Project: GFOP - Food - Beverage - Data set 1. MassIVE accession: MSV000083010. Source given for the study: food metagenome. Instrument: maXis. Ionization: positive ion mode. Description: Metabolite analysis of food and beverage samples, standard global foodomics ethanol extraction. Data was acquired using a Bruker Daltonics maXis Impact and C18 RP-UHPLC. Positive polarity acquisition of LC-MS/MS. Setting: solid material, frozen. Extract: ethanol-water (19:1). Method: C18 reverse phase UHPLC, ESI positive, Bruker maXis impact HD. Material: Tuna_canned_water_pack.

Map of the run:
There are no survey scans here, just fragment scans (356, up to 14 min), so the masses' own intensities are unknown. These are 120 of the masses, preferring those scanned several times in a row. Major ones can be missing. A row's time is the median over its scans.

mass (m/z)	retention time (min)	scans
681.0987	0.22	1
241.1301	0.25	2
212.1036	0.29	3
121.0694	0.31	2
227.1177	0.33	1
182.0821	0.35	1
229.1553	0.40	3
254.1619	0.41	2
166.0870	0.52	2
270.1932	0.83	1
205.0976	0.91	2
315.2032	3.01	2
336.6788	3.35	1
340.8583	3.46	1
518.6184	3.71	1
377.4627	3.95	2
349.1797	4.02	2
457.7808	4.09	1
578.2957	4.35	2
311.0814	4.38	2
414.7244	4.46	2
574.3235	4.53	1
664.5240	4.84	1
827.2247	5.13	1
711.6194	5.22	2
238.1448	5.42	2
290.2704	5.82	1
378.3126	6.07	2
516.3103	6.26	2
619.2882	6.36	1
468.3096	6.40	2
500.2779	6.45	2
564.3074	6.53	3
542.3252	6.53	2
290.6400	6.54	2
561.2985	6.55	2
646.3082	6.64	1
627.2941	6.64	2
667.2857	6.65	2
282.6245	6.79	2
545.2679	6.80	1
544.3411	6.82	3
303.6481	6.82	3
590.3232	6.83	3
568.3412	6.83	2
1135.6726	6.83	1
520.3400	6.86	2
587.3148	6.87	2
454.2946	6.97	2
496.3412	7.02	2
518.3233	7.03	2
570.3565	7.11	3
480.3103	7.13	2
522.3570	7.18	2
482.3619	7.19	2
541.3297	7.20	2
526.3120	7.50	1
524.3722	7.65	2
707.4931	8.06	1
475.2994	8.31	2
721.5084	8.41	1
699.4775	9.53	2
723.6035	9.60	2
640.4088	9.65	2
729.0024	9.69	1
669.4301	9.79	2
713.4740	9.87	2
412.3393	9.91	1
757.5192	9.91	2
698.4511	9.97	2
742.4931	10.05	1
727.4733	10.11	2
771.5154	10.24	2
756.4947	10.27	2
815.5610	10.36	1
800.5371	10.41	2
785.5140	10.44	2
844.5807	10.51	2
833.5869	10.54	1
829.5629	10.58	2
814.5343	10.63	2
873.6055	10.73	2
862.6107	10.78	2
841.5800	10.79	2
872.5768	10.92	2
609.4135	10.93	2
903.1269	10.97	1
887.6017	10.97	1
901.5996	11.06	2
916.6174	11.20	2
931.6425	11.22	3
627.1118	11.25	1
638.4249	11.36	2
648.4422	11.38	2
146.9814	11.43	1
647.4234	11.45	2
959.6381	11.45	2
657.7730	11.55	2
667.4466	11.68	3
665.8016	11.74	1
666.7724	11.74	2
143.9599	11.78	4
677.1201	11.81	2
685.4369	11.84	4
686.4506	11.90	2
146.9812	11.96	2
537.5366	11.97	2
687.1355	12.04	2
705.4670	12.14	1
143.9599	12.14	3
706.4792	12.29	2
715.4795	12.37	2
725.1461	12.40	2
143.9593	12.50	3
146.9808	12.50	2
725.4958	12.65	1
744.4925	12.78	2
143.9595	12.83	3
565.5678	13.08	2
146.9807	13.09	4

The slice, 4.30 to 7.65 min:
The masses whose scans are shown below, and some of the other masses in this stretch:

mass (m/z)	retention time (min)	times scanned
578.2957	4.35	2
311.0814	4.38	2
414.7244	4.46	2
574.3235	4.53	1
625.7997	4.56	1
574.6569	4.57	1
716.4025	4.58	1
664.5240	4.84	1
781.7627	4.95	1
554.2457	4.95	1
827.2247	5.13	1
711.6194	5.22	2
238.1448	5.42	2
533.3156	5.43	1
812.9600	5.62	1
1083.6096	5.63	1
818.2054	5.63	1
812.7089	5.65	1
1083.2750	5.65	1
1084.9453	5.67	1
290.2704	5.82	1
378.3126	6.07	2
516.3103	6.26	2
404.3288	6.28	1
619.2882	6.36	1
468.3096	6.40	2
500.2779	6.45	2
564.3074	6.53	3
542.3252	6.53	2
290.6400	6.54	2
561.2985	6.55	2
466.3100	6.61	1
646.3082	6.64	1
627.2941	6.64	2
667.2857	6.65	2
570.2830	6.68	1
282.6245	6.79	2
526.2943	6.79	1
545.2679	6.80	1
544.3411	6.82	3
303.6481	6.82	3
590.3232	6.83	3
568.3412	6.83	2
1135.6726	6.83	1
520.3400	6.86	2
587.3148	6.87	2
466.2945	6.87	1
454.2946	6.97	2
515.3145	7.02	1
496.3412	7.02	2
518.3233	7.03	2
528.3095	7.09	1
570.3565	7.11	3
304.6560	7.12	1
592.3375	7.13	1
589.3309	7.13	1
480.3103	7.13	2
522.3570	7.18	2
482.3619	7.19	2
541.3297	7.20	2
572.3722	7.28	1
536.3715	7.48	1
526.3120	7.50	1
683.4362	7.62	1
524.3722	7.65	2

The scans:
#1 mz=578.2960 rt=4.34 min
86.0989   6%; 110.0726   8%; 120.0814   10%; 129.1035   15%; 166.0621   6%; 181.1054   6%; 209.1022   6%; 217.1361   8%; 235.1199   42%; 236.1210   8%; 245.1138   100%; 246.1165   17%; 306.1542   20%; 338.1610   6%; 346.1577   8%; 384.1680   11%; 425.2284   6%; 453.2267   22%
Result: Low-mass fragments fit 129.1035 C6H13N2O+, 120.0814 C8H10N+.

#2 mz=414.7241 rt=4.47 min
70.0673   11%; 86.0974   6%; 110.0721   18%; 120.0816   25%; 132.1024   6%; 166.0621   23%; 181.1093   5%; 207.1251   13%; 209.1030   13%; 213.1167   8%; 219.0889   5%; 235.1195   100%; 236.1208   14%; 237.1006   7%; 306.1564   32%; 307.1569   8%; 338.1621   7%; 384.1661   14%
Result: Low-mass fragments fit 120.0816 C8H10N+, 110.0721 C5H8N3+, 86.0974 C5H12N+.

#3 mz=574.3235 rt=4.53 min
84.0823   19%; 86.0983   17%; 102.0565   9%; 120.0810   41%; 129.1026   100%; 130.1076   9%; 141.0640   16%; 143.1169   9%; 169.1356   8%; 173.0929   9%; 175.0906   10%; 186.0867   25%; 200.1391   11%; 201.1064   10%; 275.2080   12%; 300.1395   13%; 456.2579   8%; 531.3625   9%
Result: Low-mass fragments fit 173.0929 C7H13N2O3+, 169.1356 C9H17N2O+.

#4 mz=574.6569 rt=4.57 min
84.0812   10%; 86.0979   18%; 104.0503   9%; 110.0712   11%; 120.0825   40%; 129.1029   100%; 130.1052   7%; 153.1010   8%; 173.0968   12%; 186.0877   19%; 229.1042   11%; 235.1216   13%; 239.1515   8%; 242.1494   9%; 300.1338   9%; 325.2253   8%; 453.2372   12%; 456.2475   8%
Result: Low-mass fragments fit 129.1029 C6H13N2O+, 104.0503 C7H6N+, 84.0812 C5H10N+.

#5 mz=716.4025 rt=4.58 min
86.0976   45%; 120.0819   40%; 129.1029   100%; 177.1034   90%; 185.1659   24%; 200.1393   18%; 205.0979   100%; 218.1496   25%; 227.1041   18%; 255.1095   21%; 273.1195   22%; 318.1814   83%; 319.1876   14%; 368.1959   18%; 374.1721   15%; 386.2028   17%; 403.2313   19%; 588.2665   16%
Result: Low-mass fragments fit 129.1029 C6H13N2O+, 120.0819 C8H10N+, 86.0976 C5H12N+.

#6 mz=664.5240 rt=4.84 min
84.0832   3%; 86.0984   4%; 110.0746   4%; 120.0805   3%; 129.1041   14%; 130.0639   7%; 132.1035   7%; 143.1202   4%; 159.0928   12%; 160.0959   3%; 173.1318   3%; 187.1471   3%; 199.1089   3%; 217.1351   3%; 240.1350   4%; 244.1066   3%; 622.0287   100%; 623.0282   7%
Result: Low-mass fragments fit 159.0928 C10H11N2+, 132.1035 C6H14NO2+.

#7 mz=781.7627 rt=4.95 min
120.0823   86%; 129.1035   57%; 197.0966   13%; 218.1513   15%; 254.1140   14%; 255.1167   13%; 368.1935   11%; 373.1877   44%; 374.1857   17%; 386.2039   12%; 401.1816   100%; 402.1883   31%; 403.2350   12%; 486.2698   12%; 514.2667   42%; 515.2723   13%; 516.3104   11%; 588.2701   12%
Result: Low-mass fragments fit 129.1035 C6H13N2O+, 120.0823 C8H10N+.

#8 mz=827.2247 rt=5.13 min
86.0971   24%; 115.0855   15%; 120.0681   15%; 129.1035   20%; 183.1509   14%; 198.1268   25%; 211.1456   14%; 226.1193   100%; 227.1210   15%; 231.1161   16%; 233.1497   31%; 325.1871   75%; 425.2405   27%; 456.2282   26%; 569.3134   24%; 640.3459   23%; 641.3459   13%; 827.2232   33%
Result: Low-mass fragments fit 129.1035 C6H13N2O+, 86.0971 C5H12N+.

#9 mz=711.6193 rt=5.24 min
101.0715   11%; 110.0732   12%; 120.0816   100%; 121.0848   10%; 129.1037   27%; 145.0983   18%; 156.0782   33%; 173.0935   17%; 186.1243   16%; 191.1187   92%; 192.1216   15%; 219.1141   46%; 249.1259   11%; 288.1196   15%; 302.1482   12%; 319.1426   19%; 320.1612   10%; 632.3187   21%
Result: Low-mass fragments fit 173.0935 C7H13N2O3+, 156.0782 C6H10N3O2+, 145.0983 C6H13N2O2+, 129.1037 C6H13N2O+, 120.0816 C8H10N+, 101.0715 C4H9N2O+.

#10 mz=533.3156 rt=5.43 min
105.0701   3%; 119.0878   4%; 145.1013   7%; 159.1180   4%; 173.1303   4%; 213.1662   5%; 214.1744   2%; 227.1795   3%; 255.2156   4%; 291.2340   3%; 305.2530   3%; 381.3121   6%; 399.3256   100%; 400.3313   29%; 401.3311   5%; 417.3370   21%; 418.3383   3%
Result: The ion is C27H49O8S+.

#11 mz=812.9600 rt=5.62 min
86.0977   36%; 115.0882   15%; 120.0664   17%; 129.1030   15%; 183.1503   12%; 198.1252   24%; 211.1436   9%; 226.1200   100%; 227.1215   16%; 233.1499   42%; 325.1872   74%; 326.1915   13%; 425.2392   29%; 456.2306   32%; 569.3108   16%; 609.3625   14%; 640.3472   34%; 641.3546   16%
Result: Low-mass fragments fit 129.1030 C6H13N2O+, 120.0664 C4H10NO3+, 86.0977 C5H12N+.

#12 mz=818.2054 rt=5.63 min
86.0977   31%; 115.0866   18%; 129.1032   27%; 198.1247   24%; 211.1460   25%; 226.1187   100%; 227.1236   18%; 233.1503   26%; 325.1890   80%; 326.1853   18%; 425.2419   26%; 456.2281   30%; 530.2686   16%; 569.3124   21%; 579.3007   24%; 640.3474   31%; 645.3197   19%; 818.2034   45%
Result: Low-mass fragments fit 129.1032 C6H13N2O+, 86.0977 C5H12N+.

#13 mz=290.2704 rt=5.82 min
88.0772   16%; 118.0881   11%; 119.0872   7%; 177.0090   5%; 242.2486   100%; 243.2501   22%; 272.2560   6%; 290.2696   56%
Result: Ion formula probably C16H36NO3+. This scan alone may not settle the call.

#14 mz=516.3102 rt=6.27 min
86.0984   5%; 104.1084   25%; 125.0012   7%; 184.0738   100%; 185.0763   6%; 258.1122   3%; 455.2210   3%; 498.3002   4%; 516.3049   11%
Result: [M+H]+ of LPC 18:4, C26H46NO7P (rule-based lipid annotation). The chain is known only by its carbons and double bonds.
Assigned peaks:
  104.1084 = C5H14NO+
  125.0012 = C2H6O4P+
  498.3002 = C26H45NO6P+ loss of H2O

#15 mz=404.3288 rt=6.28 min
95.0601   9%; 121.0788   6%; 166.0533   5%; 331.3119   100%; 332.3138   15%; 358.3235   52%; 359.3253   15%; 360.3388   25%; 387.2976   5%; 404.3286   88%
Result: C24H42N3O2+; most likely C24H41N3O2 as [M+H]+. No structure assigned.

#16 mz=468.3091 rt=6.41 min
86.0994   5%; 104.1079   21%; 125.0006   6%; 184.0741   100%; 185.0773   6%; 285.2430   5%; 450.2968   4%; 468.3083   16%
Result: Lipid: LPC 14:0 (C22H46NO7P, [M+H]+). Branching and the place of the chain on the backbone are not determined.
Assigned peaks:
  104.1079 = C5H14NO+
  125.0006 = C2H6O4P+
  184.0741 = C5H15NO4P+
  468.3083 = precursor

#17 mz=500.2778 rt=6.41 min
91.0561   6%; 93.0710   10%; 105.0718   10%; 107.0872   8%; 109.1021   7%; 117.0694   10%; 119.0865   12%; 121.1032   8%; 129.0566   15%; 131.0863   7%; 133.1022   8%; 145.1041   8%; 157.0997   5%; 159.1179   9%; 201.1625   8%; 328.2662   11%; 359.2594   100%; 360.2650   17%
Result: lysophosphatidylethanolamine; LPE 20:5; C25H42NO7P; [M+H]+.
Assigned peaks:
  93.0710 = C7H9+
  107.0872 = C8H11+
  109.1021 = C8H13+
  119.0865 = C9H11+
  129.0566 = C6H9O3+
  131.0863 = C10H11+
  133.1022 = C10H13+
  159.1179 = C12H15+
  328.2662 = C22H34NO+ loss of C3H9O6P

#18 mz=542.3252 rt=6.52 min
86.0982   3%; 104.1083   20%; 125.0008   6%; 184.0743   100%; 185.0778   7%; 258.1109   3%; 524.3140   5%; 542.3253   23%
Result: LPC 20:5, C28H48NO7P, [M+H]+; lysophosphatidylcholine by its class-specific fragments.
Assigned peaks:
  104.1083 = C5H14NO+
  125.0008 = C2H6O4P+
  184.0743 = C5H15NO4P+
  542.3253 = precursor

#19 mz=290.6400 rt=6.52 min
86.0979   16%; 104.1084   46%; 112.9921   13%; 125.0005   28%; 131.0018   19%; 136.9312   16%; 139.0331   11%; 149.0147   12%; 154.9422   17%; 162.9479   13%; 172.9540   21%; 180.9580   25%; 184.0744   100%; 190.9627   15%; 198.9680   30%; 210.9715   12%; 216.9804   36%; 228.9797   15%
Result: Unassigned.

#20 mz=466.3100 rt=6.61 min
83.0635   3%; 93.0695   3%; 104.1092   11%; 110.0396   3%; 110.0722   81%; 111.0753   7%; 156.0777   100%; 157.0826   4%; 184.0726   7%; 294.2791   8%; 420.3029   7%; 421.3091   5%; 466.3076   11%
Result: Likely His-C22:6, CCC=CCC=CCC=CCC=CCC=CCC=CCCC(=O)NC(Cc1ncc[nH]1)C(=O)O or a close isomer (C28H39N3O3, [M+H]+). Likely class: Carboxylic acids and derivatives.
Candidates for C28H39N3O3 [M+H]+, with the chance of each:
  His-C22:6, CCC=CCC=CCC=CCC=CCC=CCC=CCCC(=O)NC(Cc1ncc[nH]1)C(=O)O 12%
  not listed 88%
Assigned peaks:
  110.0722 = C5H8N3+
  156.0777 = C6H10N3O2+
  420.3029 = C27H38N3O+ loss of CH2O2
  466.3076 = precursor

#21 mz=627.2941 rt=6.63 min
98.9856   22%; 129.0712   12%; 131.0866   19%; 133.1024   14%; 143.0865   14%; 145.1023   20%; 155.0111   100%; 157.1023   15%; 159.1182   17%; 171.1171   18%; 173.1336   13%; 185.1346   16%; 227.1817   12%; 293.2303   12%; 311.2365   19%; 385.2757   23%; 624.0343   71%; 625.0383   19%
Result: Low-mass fragments fit 173.1336 C13H17+, 159.1182 C12H15+, 157.1023 C12H13+, 145.1023 C11H13+, 143.0865 C11H11+, 133.1024 C10H13+, 131.0866 C10H11+, 129.0712 C10H9+.

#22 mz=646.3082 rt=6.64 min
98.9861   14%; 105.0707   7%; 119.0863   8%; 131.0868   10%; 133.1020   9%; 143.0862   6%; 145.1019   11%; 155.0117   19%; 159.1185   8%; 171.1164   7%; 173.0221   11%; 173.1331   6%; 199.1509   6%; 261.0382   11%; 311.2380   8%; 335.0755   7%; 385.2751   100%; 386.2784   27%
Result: Low-mass fragments fit 159.1185 C12H15+, 145.1019 C11H13+, 143.0862 C11H11+, 133.1020 C10H13+, 131.0868 C10H11+, 119.0863 C9H11+, 105.0707 C8H9+.

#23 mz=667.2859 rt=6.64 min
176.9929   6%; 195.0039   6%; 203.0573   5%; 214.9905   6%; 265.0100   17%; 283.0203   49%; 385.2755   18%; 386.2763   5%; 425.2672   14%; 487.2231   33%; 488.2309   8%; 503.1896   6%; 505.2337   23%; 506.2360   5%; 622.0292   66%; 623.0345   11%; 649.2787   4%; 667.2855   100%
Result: Neutral losses: C6H10O5 to 505.2337, C6H12O6 to 487.2231.

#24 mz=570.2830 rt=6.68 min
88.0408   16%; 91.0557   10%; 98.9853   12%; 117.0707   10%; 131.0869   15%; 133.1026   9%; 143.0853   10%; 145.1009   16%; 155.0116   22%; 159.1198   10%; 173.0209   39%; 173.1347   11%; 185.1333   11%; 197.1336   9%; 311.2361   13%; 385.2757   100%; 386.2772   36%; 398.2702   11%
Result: Probably LPS 22:6, C28H44NO9P, as [M+H]+.

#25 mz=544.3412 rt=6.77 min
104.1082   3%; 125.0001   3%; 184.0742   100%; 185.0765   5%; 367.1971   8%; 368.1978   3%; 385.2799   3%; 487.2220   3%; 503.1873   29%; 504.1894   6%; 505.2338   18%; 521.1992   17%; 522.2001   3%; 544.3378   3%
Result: [M+H]+ of LPC 20:4, C28H50NO7P (rule-based lipid annotation). The chain is known only by its carbons and double bonds.
Assigned peaks:
  184.0742 = C5H15NO4P+
  544.3378 = precursor

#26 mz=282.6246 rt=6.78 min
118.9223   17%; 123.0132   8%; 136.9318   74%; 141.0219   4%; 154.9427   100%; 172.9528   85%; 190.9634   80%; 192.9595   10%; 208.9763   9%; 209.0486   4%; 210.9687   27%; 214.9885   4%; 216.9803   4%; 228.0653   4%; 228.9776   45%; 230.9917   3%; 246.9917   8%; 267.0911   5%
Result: Likely inorganic or metal-containing ion.

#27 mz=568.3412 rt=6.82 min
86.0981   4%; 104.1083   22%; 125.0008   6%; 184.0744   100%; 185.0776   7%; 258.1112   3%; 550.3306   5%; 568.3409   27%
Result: Fragments are those of a lysophosphatidylcholine. Mass fits LPC 22:6, C30H50NO7P, as [M+H]+. Double-bond position and branching are not determined.
Assigned peaks:
  104.1083 = C5H14NO+
  125.0008 = C2H6O4P+
  184.0744 = C5H15NO4P+
  568.3409 = precursor

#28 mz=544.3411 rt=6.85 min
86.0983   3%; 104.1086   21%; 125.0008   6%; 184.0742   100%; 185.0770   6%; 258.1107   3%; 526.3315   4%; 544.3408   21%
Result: Lipid: LPC 20:4 (C28H50NO7P, [M+H]+). The chain is known only by its carbons and double bonds.
Assigned peaks:
  104.1086 = C5H14NO+
  125.0008 = C2H6O4P+
  184.0742 = C5H15NO4P+
  526.3315 = C28H49NO6P+ loss of H2O
  544.3408 = precursor

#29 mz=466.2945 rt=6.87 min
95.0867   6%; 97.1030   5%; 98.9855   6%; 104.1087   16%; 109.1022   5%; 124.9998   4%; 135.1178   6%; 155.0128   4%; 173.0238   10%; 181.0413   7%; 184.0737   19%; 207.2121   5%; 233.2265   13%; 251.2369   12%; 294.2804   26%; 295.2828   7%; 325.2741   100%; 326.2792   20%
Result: The ion is C22H45NO7P+. This scan alone may not settle the call.

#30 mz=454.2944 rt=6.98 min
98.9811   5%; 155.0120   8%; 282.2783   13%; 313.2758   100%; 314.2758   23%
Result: Fragments are those of a lysophosphatidylethanolamine. Mass fits LPE 16:0, C21H44NO7P, as [M+H]+. Branching and the place of the chain on the backbone are not determined.
Assigned peaks:
  155.0120 = C3H8O5P+
  313.2758 = C19H37O3+ loss of C2H8NO4P

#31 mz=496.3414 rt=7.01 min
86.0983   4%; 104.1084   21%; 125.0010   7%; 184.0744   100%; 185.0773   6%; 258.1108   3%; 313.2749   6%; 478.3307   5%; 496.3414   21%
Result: [M+H]+ of LPC 16:0, C24H50NO7P (rule-based lipid annotation).
Assigned peaks:
  104.1084 = C5H14NO+
  125.0010 = C2H6O4P+
  184.0744 = C5H15NO4P+
  496.3414 = precursor

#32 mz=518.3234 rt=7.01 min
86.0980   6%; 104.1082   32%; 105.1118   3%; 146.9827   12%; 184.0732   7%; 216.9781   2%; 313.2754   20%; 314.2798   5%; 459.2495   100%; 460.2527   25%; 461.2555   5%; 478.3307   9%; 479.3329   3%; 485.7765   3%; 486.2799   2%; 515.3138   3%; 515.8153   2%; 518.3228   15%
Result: Elutes with scan 31, and the two masses fit one molecule, C24H50NO7P, as [M+H]+ there and [M+Na]+ here. The ion is then C24H50NNaO7P+.

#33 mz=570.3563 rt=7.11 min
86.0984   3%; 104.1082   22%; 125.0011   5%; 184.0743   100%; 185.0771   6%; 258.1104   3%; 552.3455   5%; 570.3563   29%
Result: Fragments are those of a lysophosphatidylcholine. Mass fits LPC 22:5, C30H52NO7P, as [M+H]+.
Assigned peaks:
  104.1082 = C5H14NO+
  125.0011 = C2H6O4P+
  184.0743 = C5H15NO4P+
  570.3563 = precursor

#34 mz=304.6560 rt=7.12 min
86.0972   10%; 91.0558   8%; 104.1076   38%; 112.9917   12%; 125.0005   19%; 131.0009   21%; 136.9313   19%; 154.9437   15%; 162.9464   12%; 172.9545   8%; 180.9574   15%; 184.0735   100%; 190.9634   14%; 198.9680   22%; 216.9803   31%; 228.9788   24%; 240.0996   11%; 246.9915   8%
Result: Low-mass fragments fit 104.1076 C5H14NO+, 86.0972 C5H12N+.

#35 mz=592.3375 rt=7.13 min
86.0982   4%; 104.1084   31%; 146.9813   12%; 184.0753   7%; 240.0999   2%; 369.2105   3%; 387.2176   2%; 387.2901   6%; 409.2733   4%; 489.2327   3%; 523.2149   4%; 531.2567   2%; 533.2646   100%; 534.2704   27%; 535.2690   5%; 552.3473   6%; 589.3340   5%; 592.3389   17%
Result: Elutes with scan 33, and the two masses fit one molecule, C30H52NO7P, as [M+H]+ there and [M+Na]+ here. The ion is then C30H52NNaO7P+.

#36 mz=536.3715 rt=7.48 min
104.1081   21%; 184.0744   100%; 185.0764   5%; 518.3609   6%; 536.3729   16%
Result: A weak lead: LPC 19:1, C27H54NO7P, [M+H]+.
Assigned peaks:
  104.1081 = C5H14NO+
  184.0744 = C5H15NO4P+
  536.3729 = precursor

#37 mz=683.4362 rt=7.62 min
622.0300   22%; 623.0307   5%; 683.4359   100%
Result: Ion formula probably C35H64NaO11+. Another ion of the same compound would help confirm this.

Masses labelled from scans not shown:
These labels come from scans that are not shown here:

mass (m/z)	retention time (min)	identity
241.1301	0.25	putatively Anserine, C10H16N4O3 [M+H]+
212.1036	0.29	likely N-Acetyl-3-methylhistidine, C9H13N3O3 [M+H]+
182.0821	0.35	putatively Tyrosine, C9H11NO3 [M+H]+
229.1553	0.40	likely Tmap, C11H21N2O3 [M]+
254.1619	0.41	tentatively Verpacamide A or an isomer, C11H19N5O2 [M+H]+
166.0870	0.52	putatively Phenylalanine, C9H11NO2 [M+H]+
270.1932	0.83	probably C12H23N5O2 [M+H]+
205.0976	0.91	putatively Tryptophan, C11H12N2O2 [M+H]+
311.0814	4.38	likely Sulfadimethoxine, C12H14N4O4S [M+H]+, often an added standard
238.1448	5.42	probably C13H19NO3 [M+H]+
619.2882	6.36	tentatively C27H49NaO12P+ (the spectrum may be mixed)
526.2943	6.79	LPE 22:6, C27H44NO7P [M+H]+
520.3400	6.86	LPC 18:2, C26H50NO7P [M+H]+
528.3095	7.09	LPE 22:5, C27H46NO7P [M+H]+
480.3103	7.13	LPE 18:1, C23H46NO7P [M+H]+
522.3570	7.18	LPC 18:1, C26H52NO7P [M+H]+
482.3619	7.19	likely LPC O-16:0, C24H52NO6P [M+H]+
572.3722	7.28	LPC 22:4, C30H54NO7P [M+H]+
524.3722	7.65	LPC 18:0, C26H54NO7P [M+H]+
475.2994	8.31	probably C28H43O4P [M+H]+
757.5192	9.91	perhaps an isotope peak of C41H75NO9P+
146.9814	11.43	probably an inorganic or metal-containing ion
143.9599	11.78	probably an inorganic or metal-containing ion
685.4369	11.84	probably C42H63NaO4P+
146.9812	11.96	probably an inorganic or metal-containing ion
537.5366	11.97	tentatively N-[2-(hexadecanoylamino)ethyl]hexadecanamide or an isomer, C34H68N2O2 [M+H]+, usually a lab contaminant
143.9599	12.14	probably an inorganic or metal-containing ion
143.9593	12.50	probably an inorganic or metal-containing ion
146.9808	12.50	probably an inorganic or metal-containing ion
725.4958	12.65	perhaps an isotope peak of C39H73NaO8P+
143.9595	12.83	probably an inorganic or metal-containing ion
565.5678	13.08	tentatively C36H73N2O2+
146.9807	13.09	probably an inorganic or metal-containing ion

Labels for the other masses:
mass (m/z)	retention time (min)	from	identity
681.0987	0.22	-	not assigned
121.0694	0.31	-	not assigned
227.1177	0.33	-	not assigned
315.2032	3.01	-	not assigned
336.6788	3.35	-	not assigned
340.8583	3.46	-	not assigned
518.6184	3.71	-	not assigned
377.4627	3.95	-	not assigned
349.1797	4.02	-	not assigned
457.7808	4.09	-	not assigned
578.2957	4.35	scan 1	not assigned
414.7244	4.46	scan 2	not assigned
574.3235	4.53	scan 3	not assigned
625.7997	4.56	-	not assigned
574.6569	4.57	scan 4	not assigned
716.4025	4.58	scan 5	not assigned
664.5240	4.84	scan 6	not assigned
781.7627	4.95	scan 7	not assigned
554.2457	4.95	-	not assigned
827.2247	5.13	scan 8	not assigned
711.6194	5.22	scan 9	not assigned
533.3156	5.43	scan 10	probably C27H49O8S+
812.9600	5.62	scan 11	not assigned
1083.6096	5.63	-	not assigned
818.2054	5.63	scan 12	not assigned
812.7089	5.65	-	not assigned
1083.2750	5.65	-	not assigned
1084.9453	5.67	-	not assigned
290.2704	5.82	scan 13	tentatively C16H36NO3+
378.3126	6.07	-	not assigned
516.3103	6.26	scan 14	LPC 18:4, C26H46NO7P [M+H]+
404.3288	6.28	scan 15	probably C24H41N3O2 [M+H]+
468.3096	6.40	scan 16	LPC 14:0, C22H46NO7P [M+H]+
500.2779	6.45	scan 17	LPE 20:5, C25H42NO7P [M+H]+
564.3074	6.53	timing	probably [M+Na]+ of the molecule that gives 542.3252 (LPC 20:5)
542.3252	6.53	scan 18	LPC 20:5, C28H48NO7P [M+H]+
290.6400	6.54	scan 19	not assigned
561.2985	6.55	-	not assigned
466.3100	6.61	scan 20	likely His-C22:6 or an isomer, C28H39N3O3 [M+H]+
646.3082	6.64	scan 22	not assigned
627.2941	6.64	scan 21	not assigned
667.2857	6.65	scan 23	not assigned
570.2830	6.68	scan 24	likely LPS 22:6, C28H44NO9P [M+H]+
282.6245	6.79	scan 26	probably an inorganic or metal-containing ion
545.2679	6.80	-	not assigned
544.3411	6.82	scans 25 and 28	LPC 20:4, C28H50NO7P [M+H]+
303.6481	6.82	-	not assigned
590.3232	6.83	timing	probably [M+Na]+ of the molecule that gives 568.3412 (LPC 22:6)
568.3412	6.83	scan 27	LPC 22:6, C30H50NO7P [M+H]+
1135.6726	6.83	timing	probably [2M+H]+ of the molecule that gives 568.3412 (LPC 22:6)
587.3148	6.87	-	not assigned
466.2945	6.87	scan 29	probably C22H45NO7P+
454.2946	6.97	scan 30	LPE 16:0, C21H44NO7P [M+H]+
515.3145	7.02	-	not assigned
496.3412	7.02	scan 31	LPC 16:0, C24H50NO7P [M+H]+
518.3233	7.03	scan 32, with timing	probably [M+Na]+ of the molecule that gives 496.3412 (LPC 16:0)
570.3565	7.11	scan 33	LPC 22:5, C30H52NO7P [M+H]+
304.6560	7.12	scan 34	not assigned
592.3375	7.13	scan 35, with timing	probably [M+Na]+ of the molecule that gives 570.3565 (LPC 22:5)
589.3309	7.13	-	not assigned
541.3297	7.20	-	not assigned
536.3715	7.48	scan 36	tentatively LPC 19:1, C27H54NO7P [M+H]+
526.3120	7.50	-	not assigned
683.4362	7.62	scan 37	tentatively C35H64NaO11+
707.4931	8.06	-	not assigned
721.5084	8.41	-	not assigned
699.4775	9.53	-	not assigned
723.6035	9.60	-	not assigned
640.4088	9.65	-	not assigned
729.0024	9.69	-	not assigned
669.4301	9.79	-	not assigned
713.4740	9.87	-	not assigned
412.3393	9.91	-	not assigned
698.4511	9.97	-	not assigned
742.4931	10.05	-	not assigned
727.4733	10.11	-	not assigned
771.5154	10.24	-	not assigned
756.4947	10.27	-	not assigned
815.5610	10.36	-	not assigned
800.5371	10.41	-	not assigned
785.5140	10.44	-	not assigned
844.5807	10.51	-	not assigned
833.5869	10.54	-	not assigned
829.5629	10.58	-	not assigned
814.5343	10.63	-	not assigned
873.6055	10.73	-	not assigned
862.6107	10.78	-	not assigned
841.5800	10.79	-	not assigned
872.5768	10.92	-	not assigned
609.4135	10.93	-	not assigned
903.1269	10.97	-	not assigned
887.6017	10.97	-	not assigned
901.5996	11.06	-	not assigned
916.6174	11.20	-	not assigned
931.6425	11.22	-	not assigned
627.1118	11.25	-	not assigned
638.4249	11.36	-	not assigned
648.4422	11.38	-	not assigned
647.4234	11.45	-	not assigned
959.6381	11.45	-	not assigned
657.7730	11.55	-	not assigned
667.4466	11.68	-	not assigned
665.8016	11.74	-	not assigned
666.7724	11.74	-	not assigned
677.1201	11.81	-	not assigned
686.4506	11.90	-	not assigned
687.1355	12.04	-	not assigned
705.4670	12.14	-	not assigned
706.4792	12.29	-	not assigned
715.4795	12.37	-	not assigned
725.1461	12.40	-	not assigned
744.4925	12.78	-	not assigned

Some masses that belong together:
- At 6.53 min, 2 masses probably come from one molecule, LPC 20:5 (C28H48NO7P): 542.3252 [M+H]+ and 564.3074 [M+Na]+.
- At 6.83 min, 3 masses probably come from one molecule, LPC 22:6 (C30H50NO7P): 568.3412 [M+H]+, 590.3232 [M+Na]+ and 1135.6726 [2M+H]+.
- At 7.02 min, 2 masses probably come from one molecule, LPC 16:0 (C24H50NO7P): 496.3412 [M+H]+ and 518.3233 [M+Na]+.
- At 7.11 min, 2 masses probably come from one molecule, LPC 22:5 (C30H52NO7P): 570.3565 [M+H]+ and 592.3375 [M+Na]+.